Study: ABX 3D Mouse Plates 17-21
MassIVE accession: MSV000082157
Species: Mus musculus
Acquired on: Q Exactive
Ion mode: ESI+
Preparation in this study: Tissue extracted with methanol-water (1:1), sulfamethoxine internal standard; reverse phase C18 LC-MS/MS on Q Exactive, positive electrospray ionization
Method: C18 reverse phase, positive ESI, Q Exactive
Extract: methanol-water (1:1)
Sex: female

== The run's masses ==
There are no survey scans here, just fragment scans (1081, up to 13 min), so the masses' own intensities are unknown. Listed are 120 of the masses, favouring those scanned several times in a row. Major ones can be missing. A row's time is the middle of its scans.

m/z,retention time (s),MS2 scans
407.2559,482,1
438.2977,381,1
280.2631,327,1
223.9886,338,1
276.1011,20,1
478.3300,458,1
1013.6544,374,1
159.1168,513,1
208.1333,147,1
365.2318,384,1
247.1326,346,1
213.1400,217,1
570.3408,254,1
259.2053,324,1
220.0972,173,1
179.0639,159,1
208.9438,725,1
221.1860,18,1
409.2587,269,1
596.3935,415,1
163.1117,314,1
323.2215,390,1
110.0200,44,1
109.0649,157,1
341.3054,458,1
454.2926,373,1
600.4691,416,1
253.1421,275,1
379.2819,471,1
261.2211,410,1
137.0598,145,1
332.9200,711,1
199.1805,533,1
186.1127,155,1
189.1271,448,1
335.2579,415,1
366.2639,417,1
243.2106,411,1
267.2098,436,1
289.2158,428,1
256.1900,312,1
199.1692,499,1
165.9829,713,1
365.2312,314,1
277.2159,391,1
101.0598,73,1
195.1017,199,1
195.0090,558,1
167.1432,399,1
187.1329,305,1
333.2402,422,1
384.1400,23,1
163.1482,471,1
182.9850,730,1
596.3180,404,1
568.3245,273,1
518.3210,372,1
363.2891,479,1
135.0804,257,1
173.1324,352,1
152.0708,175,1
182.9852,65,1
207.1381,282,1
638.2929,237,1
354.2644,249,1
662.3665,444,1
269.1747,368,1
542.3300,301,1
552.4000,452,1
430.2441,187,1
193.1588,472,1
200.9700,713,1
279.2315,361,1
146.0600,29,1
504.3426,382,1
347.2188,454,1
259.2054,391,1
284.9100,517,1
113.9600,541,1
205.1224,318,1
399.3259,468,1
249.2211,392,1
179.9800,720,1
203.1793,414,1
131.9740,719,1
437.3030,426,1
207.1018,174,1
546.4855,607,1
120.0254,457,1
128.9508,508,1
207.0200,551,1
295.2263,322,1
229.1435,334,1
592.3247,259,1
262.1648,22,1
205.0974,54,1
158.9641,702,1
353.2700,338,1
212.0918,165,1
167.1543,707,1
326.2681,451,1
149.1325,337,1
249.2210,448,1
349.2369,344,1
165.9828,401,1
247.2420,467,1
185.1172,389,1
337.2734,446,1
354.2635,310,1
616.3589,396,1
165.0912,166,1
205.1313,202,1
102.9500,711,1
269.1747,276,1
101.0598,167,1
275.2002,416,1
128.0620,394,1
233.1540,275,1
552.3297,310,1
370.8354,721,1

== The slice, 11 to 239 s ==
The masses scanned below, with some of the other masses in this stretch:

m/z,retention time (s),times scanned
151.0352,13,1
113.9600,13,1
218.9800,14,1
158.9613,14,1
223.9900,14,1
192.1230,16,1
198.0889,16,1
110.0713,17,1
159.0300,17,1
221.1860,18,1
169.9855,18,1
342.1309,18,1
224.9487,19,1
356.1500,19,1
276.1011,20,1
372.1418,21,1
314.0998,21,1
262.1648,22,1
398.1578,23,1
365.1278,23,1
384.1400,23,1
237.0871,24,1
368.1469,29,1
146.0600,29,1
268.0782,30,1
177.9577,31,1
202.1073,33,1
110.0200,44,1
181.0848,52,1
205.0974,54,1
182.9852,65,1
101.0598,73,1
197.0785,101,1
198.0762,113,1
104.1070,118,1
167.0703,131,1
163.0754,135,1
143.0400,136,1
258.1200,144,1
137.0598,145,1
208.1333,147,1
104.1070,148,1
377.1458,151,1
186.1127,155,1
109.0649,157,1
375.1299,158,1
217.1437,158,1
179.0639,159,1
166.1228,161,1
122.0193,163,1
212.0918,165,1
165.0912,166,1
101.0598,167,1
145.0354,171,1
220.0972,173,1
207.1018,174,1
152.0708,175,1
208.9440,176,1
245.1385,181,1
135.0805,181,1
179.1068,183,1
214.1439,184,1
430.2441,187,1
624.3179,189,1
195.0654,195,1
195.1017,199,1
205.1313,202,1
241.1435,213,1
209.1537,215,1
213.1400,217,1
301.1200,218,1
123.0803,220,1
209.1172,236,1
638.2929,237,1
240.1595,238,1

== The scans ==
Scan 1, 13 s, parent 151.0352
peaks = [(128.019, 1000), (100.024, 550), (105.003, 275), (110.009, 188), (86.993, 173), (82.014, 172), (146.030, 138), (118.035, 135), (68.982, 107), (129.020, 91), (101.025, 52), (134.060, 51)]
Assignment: Likely magnesium adduct ion: MgC5H7N2O2+.

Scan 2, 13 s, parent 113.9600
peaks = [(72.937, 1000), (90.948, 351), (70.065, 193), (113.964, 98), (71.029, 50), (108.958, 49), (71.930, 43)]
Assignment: Reads as inorganic or metal-containing ion.

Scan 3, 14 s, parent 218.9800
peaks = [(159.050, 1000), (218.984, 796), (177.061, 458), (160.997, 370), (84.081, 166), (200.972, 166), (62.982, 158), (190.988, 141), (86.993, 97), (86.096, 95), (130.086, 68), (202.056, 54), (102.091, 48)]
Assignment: No confident match or formula.

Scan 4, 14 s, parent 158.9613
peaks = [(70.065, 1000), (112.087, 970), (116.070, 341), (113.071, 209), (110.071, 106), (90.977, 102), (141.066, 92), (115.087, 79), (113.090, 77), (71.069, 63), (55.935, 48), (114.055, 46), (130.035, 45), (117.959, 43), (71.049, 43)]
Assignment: Reads as salt cluster ion. A better scan would help confirm this.

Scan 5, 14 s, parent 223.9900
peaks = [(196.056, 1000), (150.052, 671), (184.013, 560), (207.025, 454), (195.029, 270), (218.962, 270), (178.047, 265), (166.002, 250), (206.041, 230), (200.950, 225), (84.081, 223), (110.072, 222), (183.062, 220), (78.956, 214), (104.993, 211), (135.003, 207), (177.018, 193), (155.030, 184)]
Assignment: Reads as inorganic or metal-containing ion. A better scan would help confirm this.

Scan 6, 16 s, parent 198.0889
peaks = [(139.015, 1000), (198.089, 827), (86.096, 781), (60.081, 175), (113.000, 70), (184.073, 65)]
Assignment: Composition C6H17NO4P+; not identified further.
Peak assignments:
- 198.089 C6H17NO4P+ (precursor)
- 184.073 C5H15NO4P+ (CH2 lost)
- 139.015 C3H8O4P+ (C3H9N lost)
- 113.000 CH6O4P+ (C5H11N lost)
- 86.096 C5H12N+
- 60.081 C3H10N+

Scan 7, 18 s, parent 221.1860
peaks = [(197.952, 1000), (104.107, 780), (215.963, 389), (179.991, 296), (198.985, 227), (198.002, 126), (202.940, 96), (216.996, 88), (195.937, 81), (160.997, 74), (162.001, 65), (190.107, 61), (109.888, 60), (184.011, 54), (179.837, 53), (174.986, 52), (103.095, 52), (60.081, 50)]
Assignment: Fragments with one fitting formula: 104.107 C5H14NO+, 60.081 C3H10N+.

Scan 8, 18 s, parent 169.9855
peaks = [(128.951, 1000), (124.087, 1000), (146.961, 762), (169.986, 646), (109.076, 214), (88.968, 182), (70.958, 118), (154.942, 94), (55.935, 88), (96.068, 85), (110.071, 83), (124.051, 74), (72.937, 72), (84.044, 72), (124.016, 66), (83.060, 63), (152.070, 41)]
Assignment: Reads as inorganic or metal-containing ion.

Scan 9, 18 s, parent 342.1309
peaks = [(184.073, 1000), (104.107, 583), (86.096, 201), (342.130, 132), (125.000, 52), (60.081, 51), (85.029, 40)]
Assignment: C12H25NO8P+; most likely C12H24NO8P as [M+H]+. No structure assigned. Class: Glycerophospholipids.
Candidates, with the chance of each:
- CC(=O)OCC(COP(=O)([O-])OCC[N+](C)(C)C)OC(C)=O as [M+H]+ (0.48)
- CC(=O)OC(C)C(=O)OCCOP(=O)(O)OCC[N+](C)(C)C as [M+H]+ (0.06)
- not listed (0.46)
Peak assignments:
- 342.130 C12H25NO8P+ (precursor)
- 184.073 C5H15NO4P+
- 125.000 C2H6O4P+
- 104.107 C5H14NO+
- 86.096 C5H12N+
- 85.029 C4H5O2+
- 60.081 C3H10N+

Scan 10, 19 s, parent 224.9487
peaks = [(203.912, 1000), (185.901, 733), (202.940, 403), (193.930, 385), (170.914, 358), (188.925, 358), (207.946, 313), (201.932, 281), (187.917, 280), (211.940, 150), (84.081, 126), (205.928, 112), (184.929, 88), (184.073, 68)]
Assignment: Reads as inorganic or metal-containing ion.

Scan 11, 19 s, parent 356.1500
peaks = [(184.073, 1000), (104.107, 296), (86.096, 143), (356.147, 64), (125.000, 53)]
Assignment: Formula candidates: C20H22NO5+ 0.53; C15H27NNaO5S+ 0.13. Top candidate: [M+H]+ of C20H21NO5. If C20H22NO5+: fragment formulas: 104.107 C5H14NO+, 86.096 C5H12N+.

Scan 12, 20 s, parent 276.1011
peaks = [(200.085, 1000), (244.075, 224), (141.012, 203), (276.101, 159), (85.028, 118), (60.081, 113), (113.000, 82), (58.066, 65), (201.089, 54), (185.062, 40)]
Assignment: Neutral losses: CH4O to 244.075. Formula candidates: C10H18N3O4S+ 0.78. Top candidate: [M+H]+ of C10H17N3O4S. If C10H18N3O4S+: fragments: 244.075 C9H14N3O3S+, 200.085 C8H14N3OS+, 141.012 C5H5N2OS+, 85.028 C4H5O2+, 60.081 C3H10N+, 58.066 C3H8N+.

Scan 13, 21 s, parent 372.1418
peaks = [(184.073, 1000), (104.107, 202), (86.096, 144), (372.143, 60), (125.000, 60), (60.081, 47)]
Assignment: C13H27NO9P+; most likely C13H26NO9P as [M+H]+. No structure assigned. Class: Glycerophospholipids.
Peak assignments:
- 372.143 C13H27NO9P+ (precursor)
- 184.073 C5H15NO4P+
- 125.000 C2H6O4P+
- 104.107 C5H14NO+
- 86.096 C5H12N+
- 60.081 C3H10N+

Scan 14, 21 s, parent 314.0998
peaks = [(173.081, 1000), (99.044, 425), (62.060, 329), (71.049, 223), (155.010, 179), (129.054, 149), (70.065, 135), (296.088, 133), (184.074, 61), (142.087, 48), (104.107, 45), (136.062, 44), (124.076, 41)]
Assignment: Ion formula probably C10H21NO8P+.
Peak assignments:
- 296.088 C10H19NO7P+ (H2O lost)
- 184.074 C5H15NO4P+
- 173.081 C8H13O4+
- 155.010 C3H8O5P+
- 142.087 C7H12NO2+
- 129.054 C6H9O3+
- 124.076 C7H10NO+
- 104.107 C5H14NO+
- 99.044 C5H7O2+
- 71.049 C4H7O+
- 70.065 C4H8N+
- 62.060 C2H8NO+

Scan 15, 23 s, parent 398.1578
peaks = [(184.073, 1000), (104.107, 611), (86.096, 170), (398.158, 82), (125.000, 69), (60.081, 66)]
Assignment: Formula candidates: C15H29NO9P+ 0.89. Top candidate: [M+H]+ of C15H28NO9P. If C15H29NO9P+: fragments: 184.073 C5H15NO4P+, 125.000 C2H6O4P+, 104.107 C5H14NO+, 86.096 C5H12N+, 60.081 C3H10N+.

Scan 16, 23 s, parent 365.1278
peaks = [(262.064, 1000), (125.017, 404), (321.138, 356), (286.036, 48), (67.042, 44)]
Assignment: Ion formula probably C16H21N4O4S+. This ion alone may not settle the call.
Peak assignments:
- 321.138 C15H21N4O2S+ (CO2 lost)
- 262.064 C12H12N3O2S+
- 125.017 C5H5N2S+

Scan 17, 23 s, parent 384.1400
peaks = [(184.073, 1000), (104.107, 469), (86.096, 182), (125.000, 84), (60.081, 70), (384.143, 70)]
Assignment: Tentatively the lipid LPC 6:2;O2 (C14H26NO9P, [M+H]+).
Peak assignments:
- 384.143 C14H27NO9P+ (precursor)
- 184.073 C5H15NO4P+
- 125.000 C2H6O4P+
- 104.107 C5H14NO+
- 86.096 C5H12N+
- 60.081 C3H10N+

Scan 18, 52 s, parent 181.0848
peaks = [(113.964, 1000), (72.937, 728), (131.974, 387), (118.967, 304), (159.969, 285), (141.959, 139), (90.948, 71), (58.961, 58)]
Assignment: Reads as inorganic or metal-containing ion.

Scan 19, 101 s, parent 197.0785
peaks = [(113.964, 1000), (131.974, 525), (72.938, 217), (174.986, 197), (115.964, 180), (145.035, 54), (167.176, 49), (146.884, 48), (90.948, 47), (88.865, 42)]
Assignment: Reads as inorganic or metal-containing ion.

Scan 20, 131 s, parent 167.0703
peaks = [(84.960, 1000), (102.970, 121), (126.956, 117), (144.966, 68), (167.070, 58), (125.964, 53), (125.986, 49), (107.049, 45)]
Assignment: Likely calcium adduct ion: CaC3H15N2O3+.

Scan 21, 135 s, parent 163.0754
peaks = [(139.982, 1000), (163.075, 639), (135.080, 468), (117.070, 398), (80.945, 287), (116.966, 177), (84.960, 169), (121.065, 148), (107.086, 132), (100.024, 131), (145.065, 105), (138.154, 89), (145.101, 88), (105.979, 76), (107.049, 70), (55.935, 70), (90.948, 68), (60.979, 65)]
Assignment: Composition C10H11O2+; not identified further.

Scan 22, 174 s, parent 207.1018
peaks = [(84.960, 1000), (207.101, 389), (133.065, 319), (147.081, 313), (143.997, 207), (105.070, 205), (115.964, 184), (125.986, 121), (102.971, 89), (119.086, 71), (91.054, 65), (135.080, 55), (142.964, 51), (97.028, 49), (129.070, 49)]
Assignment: Ion formula probably C12H15O3+. The call may need more than this one scan. Much of the strong signal is not assigned to this ion.

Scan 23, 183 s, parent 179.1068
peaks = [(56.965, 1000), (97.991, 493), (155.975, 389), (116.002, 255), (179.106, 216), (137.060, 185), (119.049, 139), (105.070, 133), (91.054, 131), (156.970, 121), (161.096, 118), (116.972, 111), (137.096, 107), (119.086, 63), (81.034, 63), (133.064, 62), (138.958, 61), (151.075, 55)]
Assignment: Ion formula probably C11H15O2+. A better scan would help confirm this. Much of the strong signal is not assigned to this ion.

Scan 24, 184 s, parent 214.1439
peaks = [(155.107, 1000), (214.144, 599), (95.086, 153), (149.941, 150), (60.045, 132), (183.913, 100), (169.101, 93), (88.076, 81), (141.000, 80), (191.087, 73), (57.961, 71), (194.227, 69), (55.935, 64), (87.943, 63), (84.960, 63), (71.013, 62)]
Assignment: Ion formula probably C11H20NO3+.
Peak assignments:
- 214.144 C11H20NO3+ (precursor)
- 155.107 C9H15O2+ (C2H5NO lost)
- 95.086 C7H11+
- 88.076 C4H10NO+
- 71.013 C3H3O2+
- 60.045 C2H6NO+

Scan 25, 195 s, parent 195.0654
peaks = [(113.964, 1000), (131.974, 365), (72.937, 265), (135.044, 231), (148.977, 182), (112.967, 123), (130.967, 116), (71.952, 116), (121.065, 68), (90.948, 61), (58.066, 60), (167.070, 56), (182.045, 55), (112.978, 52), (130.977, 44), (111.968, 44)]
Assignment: Ion formula probably C10H11O4+. Much of the strong signal is not assigned to this ion.

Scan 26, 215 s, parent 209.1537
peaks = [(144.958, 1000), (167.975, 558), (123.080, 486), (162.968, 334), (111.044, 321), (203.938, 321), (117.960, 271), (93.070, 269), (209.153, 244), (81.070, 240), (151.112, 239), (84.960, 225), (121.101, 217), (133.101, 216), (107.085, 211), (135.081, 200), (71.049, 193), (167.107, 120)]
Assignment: Ion formula probably C13H21O2+. May be an in-source fragment.

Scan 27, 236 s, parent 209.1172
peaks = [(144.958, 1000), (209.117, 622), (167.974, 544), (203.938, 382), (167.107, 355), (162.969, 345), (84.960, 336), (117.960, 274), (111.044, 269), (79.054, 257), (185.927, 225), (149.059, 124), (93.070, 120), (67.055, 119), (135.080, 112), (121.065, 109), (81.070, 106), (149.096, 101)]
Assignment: Ion formula probably C12H17O3+. Much of the strong signal is not assigned to this ion.

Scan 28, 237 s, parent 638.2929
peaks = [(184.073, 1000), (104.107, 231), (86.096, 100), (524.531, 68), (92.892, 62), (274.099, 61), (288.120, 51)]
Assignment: Fragments with one fitting formula: 104.107 C5H14NO+, 86.096 C5H12N+. Formula candidates: C33H45NNaO10+ 0.43.

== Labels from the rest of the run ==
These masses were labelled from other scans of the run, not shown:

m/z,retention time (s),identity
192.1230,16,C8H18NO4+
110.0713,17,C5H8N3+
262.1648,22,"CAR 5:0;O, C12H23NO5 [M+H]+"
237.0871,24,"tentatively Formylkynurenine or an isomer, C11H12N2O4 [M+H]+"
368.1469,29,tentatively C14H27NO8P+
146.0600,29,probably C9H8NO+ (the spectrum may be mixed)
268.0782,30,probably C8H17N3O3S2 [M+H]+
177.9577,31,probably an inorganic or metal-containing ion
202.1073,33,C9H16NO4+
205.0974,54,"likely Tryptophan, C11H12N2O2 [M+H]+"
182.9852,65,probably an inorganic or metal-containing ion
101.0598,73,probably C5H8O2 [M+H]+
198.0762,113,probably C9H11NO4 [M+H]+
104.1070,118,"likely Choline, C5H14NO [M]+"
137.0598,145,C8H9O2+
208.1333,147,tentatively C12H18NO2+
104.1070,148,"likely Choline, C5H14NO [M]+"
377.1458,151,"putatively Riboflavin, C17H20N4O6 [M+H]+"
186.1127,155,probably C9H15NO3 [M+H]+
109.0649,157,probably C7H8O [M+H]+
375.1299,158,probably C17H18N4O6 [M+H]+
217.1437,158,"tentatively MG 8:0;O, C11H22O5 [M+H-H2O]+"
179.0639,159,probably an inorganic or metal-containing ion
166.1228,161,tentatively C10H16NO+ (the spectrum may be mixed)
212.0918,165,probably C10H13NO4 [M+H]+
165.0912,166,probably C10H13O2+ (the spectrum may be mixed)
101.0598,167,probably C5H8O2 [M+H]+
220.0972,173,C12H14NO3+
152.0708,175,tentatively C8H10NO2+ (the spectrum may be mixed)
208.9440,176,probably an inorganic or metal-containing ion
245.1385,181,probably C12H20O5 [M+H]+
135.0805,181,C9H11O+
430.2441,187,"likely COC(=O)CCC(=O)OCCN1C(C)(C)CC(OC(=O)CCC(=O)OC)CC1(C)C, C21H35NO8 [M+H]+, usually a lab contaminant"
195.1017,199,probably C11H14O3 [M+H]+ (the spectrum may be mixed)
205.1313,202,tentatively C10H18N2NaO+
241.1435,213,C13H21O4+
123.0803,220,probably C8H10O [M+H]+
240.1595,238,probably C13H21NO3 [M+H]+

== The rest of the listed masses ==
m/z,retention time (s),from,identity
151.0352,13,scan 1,probably a magnesium adduct ion
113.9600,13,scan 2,probably an inorganic or metal-containing ion
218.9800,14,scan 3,unknown
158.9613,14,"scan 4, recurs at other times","probably a salt cluster ion (perhaps background, or a peak's tail)"
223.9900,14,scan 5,probably an inorganic or metal-containing ion
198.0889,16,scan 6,C6H17NO4P+
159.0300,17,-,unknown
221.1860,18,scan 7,unknown
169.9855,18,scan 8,probably an inorganic or metal-containing ion
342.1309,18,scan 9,probably C12H24NO8P [M+H]+
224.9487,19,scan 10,probably an inorganic or metal-containing ion
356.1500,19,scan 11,unknown
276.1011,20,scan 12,unknown
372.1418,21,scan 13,probably C13H26NO9P [M+H]+
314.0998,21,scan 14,tentatively C10H21NO8P+
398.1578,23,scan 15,unknown
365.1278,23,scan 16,tentatively C16H21N4O4S+
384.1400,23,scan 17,"tentatively LPC 6:2;O2, C14H26NO9P [M+H]+"
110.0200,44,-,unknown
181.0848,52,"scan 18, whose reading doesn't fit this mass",unknown
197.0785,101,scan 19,probably an inorganic or metal-containing ion
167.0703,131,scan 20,probably a calcium adduct ion
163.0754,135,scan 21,probably C10H11O2+
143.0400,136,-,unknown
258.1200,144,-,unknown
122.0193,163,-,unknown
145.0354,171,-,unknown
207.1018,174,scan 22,tentatively C12H15O3+ (the spectrum may be mixed)
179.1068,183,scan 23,tentatively C11H15O2+ (the spectrum may be mixed)
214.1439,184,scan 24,tentatively C11H20NO3+
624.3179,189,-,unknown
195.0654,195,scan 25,tentatively C10H11O4+ (the spectrum may be mixed)
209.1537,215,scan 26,tentatively C13H21O2+
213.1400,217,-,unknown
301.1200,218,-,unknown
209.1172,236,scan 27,tentatively C12H17O3+ (the spectrum may be mixed)
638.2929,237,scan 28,unknown